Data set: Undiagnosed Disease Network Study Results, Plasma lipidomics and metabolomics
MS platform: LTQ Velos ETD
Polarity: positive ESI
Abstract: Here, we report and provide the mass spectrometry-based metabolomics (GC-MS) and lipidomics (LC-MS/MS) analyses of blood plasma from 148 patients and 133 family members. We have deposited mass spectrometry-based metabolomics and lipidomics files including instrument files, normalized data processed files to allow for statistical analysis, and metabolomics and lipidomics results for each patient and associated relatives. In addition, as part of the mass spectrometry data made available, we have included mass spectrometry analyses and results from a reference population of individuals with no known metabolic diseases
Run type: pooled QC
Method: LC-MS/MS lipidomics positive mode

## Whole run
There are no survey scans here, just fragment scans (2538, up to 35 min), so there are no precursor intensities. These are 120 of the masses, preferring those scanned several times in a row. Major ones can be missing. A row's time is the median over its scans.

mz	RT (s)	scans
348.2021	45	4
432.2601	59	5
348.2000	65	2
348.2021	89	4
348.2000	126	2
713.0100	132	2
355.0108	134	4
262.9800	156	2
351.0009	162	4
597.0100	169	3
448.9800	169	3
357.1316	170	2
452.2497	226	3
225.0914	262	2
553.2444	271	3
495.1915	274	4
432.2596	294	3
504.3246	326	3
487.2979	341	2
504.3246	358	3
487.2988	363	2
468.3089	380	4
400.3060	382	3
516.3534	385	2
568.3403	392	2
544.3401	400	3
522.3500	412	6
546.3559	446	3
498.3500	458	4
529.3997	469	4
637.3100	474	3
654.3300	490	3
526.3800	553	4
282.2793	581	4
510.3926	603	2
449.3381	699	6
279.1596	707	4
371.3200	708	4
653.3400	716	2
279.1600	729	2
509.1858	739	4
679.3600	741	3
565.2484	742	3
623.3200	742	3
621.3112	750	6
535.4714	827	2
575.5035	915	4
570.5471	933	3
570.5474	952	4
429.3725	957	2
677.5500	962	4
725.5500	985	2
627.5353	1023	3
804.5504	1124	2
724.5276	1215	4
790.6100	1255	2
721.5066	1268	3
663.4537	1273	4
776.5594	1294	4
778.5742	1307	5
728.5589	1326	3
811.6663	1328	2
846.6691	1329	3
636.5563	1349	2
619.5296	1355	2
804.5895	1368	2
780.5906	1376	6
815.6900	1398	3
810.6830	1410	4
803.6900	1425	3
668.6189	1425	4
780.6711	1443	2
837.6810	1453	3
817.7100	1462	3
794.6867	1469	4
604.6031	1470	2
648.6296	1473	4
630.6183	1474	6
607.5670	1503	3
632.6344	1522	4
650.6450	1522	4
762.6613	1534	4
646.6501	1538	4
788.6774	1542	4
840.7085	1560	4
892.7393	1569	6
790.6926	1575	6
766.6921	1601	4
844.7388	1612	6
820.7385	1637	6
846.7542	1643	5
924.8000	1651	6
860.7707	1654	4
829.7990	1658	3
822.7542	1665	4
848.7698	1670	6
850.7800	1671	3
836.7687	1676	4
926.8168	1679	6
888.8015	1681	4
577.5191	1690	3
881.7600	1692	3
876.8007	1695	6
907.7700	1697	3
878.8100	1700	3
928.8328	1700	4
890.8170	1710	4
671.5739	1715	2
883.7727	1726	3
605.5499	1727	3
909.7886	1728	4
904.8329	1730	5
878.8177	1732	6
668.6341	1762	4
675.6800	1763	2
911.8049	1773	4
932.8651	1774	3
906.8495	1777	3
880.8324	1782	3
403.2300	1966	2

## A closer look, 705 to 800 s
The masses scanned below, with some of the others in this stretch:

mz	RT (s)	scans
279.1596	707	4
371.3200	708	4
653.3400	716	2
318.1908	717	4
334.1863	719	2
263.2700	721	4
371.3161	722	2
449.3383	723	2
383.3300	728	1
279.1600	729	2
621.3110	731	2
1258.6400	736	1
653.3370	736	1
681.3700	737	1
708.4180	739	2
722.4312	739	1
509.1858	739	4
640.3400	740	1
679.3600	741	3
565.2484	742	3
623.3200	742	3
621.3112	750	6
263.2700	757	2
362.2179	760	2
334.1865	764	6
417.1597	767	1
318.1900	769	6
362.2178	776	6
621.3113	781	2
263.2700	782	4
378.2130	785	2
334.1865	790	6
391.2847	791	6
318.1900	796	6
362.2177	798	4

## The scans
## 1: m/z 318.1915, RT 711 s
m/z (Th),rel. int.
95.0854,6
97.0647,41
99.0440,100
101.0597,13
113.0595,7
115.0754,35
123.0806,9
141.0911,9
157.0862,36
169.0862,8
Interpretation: C15H28NO6+; most likely C15H24O6 as [M+NH4]+. No structure assigned.
Assigned peaks:
- m/z 169.0862 C9H13O3+
- m/z 157.0862 C8H13O3+
- m/z 141.0911 C8H13O2+
- m/z 123.0806 C8H11O+
- m/z 115.0754 C6H11O2+
- m/z 113.0595 C6H9O2+
- m/z 101.0597 C5H9O2+
- m/z 99.0440 C5H7O2+
- m/z 97.0647 C6H9O+
- m/z 95.0854 C7H11+
Candidates for C15H24O6 [M+NH4]+, with the chance of each:
- 0.11 CC=COC1C(C2COC(C)(C)O2)OC2OC(C)(C)OC21
- 0.89 not listed

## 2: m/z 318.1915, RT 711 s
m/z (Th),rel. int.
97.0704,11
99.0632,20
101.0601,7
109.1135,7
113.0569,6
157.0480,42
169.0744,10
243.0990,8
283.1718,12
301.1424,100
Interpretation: Composition C15H28NO6+; not identified further. A better scan would help confirm this. Some main peaks are unassigned, so the spectrum may be mixed.

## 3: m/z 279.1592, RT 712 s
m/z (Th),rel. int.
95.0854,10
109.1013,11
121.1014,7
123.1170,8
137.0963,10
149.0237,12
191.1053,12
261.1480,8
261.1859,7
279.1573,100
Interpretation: Composition C16H23O4+; not identified further.
Assigned peaks:
- m/z 279.1573 C16H23O4+ precursor
- m/z 261.1480 C16H21O3+ loss of H2O
- m/z 149.0237 C8H5O3+
- m/z 137.0963 C9H13O+
- m/z 123.1170 C9H15+
- m/z 121.1014 C9H13+
- m/z 109.1013 C8H13+
- m/z 95.0854 C7H11+
Candidates for C16H22O4 [M+H]+, with the chance of each:
- 0.12 Dibutyl phthalate, CCCCOC(=O)c1ccccc1C(=O)OCCCC
- 0.88 not listed

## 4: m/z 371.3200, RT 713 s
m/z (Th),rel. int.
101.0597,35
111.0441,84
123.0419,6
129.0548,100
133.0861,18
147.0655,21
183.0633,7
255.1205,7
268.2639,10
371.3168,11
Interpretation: Reads as siloxane background ion. A better scan would help confirm this.

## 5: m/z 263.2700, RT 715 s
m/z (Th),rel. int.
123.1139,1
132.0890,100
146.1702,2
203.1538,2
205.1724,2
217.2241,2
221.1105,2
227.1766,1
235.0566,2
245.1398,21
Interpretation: Best ion formula, uncertain: C14H35N2O2+. A better scan would help confirm this.

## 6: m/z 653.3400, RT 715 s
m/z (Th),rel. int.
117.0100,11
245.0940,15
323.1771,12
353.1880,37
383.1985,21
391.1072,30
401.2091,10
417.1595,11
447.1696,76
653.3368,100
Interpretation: Best ion formula, uncertain: C34H55O8P2+.
Assigned peaks:
- m/z 653.3368 C34H55O8P2+ precursor
- m/z 447.1696 C20H33O7P2+
- m/z 417.1595 C19H31O6P2+
- m/z 391.1072 C16H25O7P2+
- m/z 383.1985 C20H32O5P+
- m/z 353.1880 C19H30O4P+
- m/z 323.1771 C18H28O3P+
- m/z 245.0940 C11H18O4P+

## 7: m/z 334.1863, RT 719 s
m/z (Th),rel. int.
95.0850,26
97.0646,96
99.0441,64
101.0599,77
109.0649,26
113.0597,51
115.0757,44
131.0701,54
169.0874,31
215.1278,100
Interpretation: C15H28NO7+; most likely C15H24O7 as [M+NH4]+. No structure assigned. A better scan would help confirm this.
Assigned peaks:
- m/z 215.1278 C11H19O4+
- m/z 131.0701 C6H11O3+
- m/z 115.0757 C6H11O2+
- m/z 113.0597 C6H9O2+
- m/z 109.0649 C7H9O+
- m/z 101.0599 C5H9O2+
- m/z 99.0441 C5H7O2+
- m/z 97.0646 C6H9O+
- m/z 95.0850 C7H11+

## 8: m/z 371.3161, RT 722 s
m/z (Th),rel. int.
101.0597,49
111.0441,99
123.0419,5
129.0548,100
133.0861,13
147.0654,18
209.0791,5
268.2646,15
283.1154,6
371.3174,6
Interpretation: Tentatively Di(2-ethylhexyl) adipate, CCCCC(CC)COC(=O)CCCCC(=O)OCC(CC)CCCC (C22H42O4, [M+H]+). Class: Fatty Acyls.
Assigned peaks:
- m/z 371.3174 C22H43O4+ precursor
- m/z 147.0654 C6H11O4+
- m/z 129.0548 C6H9O3+
- m/z 111.0441 C6H7O2+
- m/z 101.0597 C5H9O2+
Candidates for C22H42O4 [M+H]+, with the chance of each:
- 0.67 Di(2-ethylhexyl) adipate, CCCCC(CC)COC(=O)CCCCC(=O)OCC(CC)CCCC
- 0.11 Dioctyl adipate, CCCCCCCCOC(=O)CCCCC(=O)OCCCCCCCC
- 0.22 not listed

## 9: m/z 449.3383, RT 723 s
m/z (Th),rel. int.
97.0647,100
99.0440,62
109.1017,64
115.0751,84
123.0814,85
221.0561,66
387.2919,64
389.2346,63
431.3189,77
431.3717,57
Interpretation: Best ion formula, uncertain: C26H45N2O4+. A better scan would help confirm this.

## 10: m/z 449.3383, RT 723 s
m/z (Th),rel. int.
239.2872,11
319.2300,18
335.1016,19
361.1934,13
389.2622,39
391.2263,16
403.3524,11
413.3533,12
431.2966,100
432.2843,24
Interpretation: Best ion formula, uncertain: C26H45N2O4+. A better scan would help confirm this.

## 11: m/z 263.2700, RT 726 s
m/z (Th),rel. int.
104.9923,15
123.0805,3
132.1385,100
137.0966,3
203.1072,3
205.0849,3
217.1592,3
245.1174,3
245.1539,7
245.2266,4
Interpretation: Best ion formula, uncertain: C14H35N2O2+.
Assigned peaks:
- m/z 132.1385 C7H18NO+

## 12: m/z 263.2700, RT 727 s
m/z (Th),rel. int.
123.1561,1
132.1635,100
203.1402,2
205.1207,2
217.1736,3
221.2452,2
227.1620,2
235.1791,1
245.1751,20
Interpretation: Best ion formula, uncertain: C14H35N2O2+. A better scan would help confirm this. Some main peaks are unassigned, so the spectrum may be mixed.

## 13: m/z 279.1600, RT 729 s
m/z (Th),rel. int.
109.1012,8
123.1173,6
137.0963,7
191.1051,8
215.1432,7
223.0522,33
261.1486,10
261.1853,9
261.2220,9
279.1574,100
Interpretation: Composition C16H23O4+; not identified further. A better scan would help confirm this.
Assigned peaks:
- m/z 279.1574 C16H23O4+ precursor
- m/z 261.1486 C16H21O3+ loss of H2O
- m/z 215.1432 C15H19O+ loss of CH2O2 + H2O
- m/z 137.0963 C9H13O+
- m/z 123.1173 C9H15+
- m/z 109.1012 C8H13+
Candidates for C16H22O4 [M+H]+, with the chance of each:
- 0.11 Dibutyl phthalate, CCCCOC(=O)c1ccccc1C(=O)OCCCC
- 0.89 not listed

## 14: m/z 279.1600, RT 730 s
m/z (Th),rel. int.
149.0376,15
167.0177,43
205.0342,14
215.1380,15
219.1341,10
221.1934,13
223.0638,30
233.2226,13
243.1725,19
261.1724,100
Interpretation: Composition C16H23O4+; not identified further. A better scan would help confirm this. Some main peaks are unassigned, so the spectrum may be mixed.

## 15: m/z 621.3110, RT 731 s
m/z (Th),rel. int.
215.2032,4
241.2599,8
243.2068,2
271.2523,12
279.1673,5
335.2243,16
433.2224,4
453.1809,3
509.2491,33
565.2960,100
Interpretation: Composition C33H51O7P2+; not identified further. A better scan would help confirm this.

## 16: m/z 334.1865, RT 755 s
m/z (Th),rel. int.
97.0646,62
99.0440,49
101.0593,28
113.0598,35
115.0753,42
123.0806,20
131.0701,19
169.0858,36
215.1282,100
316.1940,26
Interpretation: C15H28NO7+; most likely C15H24O7 as [M+NH4]+. No structure assigned. A better scan would help confirm this.
Assigned peaks:
- m/z 215.1282 C11H19O4+
- m/z 169.0858 C9H13O3+
- m/z 131.0701 C6H11O3+
- m/z 123.0806 C8H11O+
- m/z 115.0753 C6H11O2+
- m/z 113.0598 C6H9O2+
- m/z 101.0593 C5H9O2+
- m/z 99.0440 C5H7O2+
- m/z 97.0646 C6H9O+

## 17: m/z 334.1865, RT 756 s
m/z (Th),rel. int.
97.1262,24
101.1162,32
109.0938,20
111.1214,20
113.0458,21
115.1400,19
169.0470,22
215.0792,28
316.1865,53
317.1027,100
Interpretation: Best ion formula, uncertain: C15H28NO7+. A better scan would help confirm this.

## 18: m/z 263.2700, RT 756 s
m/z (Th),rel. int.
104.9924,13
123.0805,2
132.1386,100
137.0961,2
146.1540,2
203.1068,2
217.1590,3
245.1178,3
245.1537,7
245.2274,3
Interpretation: Best ion formula, uncertain: C14H35N2O2+.
Assigned peaks:
- m/z 132.1386 C7H18NO+

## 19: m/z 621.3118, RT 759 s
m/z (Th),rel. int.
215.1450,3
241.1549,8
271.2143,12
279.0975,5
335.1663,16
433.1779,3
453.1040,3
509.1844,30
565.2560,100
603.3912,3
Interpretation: Composition C33H51O7P2+; not identified further. A better scan would help confirm this.

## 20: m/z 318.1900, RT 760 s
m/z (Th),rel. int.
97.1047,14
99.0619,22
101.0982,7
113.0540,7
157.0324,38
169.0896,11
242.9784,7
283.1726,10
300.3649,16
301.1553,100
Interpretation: Composition C15H28NO6+; not identified further. A better scan would help confirm this. Some main peaks are unassigned, so the spectrum may be mixed.

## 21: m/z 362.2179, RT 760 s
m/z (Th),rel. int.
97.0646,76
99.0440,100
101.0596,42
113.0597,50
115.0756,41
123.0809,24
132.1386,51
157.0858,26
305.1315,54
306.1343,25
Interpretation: Composition C17H32NO7+; not identified further. A better scan would help confirm this.
Assigned peaks:
- m/z 157.0858 C8H13O3+
- m/z 123.0809 C8H11O+
- m/z 115.0756 C6H11O2+
- m/z 113.0597 C6H9O2+
- m/z 101.0596 C5H9O2+
- m/z 99.0440 C5H7O2+
- m/z 97.0646 C6H9O+

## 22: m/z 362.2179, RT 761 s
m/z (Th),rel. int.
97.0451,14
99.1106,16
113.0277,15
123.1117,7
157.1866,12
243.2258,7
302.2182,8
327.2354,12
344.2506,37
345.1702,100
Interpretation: Composition C17H32NO7+; not identified further. A better scan would help confirm this.

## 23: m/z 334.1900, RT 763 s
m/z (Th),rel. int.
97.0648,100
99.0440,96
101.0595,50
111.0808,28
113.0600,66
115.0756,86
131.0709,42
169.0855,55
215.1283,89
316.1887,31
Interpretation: Low-mass fragments fit 131.0709 C6H11O3+, 115.0756 C6H11O2+, 113.0600 C6H9O2+, 111.0808 C7H11O+, 97.0648 C6H9O+.

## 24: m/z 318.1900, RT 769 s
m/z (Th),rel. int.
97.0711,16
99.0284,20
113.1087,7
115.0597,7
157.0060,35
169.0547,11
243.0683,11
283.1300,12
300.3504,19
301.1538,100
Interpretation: Composition C15H28NO6+; not identified further. A better scan would help confirm this.

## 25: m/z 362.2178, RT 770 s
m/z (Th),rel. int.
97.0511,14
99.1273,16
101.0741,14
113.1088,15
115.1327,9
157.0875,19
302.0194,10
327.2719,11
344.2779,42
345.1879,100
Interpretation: Composition C17H32NO7+; not identified further. A better scan would help confirm this.

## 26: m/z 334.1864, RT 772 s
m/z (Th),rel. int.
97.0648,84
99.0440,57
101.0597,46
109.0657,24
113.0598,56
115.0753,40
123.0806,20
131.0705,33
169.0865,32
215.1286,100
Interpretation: Best ion formula, uncertain: C15H28NO7+. This spectrum alone may not be enough to confirm it.
Assigned peaks:
- m/z 215.1286 C11H19O4+
- m/z 169.0865 C9H13O3+
- m/z 131.0705 C6H11O3+
- m/z 123.0806 C8H11O+
- m/z 115.0753 C6H11O2+
- m/z 113.0598 C6H9O2+
- m/z 109.0657 C7H9O+
- m/z 101.0597 C5H9O2+
- m/z 99.0440 C5H7O2+
- m/z 97.0648 C6H9O+

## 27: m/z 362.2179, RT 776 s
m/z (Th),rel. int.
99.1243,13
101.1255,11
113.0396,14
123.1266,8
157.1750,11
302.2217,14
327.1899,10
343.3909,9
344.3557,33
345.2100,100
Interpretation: Composition C17H32NO7+; not identified further. A better scan would help confirm this.

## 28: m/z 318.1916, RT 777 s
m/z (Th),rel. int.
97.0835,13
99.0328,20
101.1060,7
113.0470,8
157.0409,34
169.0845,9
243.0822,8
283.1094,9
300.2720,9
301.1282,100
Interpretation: Composition C15H28NO6+; not identified further. A better scan would help confirm this. Some main peaks are unassigned, so the spectrum may be mixed.

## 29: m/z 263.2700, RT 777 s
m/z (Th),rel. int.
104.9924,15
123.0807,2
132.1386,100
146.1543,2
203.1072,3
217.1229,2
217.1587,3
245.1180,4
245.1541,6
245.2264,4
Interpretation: Best ion formula, uncertain: C14H35N2O2+.
Assigned peaks:
- m/z 132.1386 C7H18NO+

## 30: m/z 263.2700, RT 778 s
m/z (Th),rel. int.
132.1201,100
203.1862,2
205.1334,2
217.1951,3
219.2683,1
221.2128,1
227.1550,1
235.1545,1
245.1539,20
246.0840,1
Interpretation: Best ion formula, uncertain: C14H35N2O2+. A better scan would help confirm this. Some main peaks are unassigned, so the spectrum may be mixed.

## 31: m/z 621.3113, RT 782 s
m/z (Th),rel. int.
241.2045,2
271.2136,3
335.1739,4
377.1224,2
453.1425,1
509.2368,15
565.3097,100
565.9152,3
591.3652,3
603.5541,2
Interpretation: Composition C33H51O7P2+; not identified further. A better scan would help confirm this.

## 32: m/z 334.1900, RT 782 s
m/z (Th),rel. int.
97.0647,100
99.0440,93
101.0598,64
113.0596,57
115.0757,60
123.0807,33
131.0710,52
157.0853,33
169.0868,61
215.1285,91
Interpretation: Low-mass fragments fit 169.0868 C9H13O3+, 131.0710 C6H11O3+, 123.0807 C8H11O+, 115.0757 C6H11O2+, 101.0598 C5H9O2+.

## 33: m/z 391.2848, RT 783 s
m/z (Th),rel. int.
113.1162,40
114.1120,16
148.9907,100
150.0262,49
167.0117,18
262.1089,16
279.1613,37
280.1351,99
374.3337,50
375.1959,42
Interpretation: Composition C24H39O4+; not identified further. A better scan would help confirm this. Some main peaks are unassigned, so the spectrum may be mixed.

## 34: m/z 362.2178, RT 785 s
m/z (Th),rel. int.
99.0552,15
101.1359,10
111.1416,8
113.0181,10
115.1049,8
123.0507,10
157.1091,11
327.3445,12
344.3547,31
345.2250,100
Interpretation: Composition C17H32NO7+; not identified further. A better scan would help confirm this.

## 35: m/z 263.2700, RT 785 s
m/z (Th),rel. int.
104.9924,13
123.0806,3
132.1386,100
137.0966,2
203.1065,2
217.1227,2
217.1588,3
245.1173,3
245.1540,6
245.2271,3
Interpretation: Best ion formula, uncertain: C14H35N2O2+.
Assigned peaks:
- m/z 132.1386 C7H18NO+

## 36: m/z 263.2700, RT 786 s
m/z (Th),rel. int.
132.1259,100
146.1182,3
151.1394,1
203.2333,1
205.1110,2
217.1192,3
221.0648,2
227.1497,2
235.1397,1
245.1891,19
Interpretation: Best ion formula, uncertain: C14H35N2O2+. A better scan would help confirm this.

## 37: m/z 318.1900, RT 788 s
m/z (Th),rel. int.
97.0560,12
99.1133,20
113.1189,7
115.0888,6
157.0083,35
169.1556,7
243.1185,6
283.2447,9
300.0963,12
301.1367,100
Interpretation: Composition C15H28NO6+; not identified further. A better scan would help confirm this. Some main peaks are unassigned, so the spectrum may be mixed.

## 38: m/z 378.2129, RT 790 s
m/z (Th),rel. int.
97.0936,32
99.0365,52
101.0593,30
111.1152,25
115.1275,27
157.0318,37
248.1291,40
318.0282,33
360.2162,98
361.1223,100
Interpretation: Best ion formula, uncertain: C17H32NO8+. A better scan would help confirm this.

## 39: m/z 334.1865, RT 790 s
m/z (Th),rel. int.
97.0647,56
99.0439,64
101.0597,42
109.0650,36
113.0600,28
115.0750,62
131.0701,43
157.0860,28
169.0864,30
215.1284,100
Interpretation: Best ion formula, uncertain: C15H28NO7+. This spectrum alone may not be enough to confirm it.
Assigned peaks:
- m/z 215.1284 C11H19O4+
- m/z 169.0864 C9H13O3+
- m/z 157.0860 C8H13O3+
- m/z 131.0701 C6H11O3+
- m/z 115.0750 C6H11O2+
- m/z 113.0600 C6H9O2+
- m/z 109.0650 C7H9O+
- m/z 101.0597 C5H9O2+
- m/z 99.0439 C5H7O2+
- m/z 97.0647 C6H9O+

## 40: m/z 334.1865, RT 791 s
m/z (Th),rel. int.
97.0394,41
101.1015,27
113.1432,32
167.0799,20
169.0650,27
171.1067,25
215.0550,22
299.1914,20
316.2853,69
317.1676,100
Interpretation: Low-mass fragments fit 97.0394 C4H5N2O+.

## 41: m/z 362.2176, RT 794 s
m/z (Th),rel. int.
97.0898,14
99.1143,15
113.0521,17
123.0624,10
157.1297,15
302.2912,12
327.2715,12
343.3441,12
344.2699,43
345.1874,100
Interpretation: Composition C17H32NO7+; not identified further. A better scan would help confirm this.

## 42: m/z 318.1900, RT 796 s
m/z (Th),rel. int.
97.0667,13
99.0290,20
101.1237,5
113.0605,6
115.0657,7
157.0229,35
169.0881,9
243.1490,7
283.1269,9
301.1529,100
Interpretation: Composition C15H28NO6+; not identified further. A better scan would help confirm this.

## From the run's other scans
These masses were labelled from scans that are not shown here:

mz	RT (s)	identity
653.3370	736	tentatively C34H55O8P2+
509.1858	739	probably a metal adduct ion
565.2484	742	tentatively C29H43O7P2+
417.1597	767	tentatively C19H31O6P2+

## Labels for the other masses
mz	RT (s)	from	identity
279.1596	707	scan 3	C16H23O4+
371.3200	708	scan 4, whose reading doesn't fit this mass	no label
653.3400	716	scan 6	tentatively C34H55O8P2+
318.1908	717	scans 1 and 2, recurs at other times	probably C15H24O6 [M+NH4]+ (perhaps background, or a peak's tail)
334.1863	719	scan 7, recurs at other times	probably C15H24O7 [M+NH4]+ (perhaps background, or a peak's tail)
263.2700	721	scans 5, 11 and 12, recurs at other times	tentatively C14H35N2O2+ (perhaps background, or a peak's tail)
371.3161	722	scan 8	tentatively Di(2-ethylhexyl) adipate, C22H42O4 [M+H]+, usually a lab contaminant
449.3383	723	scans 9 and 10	tentatively C26H45N2O4+
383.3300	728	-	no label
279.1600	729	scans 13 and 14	probably C16H23O4+
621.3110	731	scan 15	probably C33H51O7P2+
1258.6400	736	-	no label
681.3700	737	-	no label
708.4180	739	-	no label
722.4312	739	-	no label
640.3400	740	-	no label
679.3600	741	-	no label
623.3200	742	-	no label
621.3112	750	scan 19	probably C33H51O7P2+
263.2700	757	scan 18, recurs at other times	tentatively C14H35N2O2+ (perhaps background, or a peak's tail)
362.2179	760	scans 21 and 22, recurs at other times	probably C17H32NO7+ (perhaps background, or a peak's tail)
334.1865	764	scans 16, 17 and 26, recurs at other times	probably C15H24O7 [M+NH4]+ (perhaps background, or a peak's tail)
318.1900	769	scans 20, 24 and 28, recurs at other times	probably C15H28NO6+ (the spectrum may be mixed) (perhaps background, or a peak's tail)
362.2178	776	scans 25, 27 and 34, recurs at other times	probably C17H32NO7+ (perhaps background, or a peak's tail)
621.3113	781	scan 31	probably C33H51O7P2+
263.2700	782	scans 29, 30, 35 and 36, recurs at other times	tentatively C14H35N2O2+ (perhaps background, or a peak's tail)
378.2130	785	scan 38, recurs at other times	tentatively C17H32NO8+ (perhaps background, or a peak's tail)
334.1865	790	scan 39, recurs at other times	tentatively C15H28NO7+ (perhaps background, or a peak's tail)
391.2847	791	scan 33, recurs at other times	probably C24H39O4+ (the spectrum may be mixed) (perhaps background, or a peak's tail)
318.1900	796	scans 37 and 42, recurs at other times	probably C15H28NO6+ (the spectrum may be mixed) (perhaps background, or a peak's tail)
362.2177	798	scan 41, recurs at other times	probably C17H32NO7+ (perhaps background, or a peak's tail)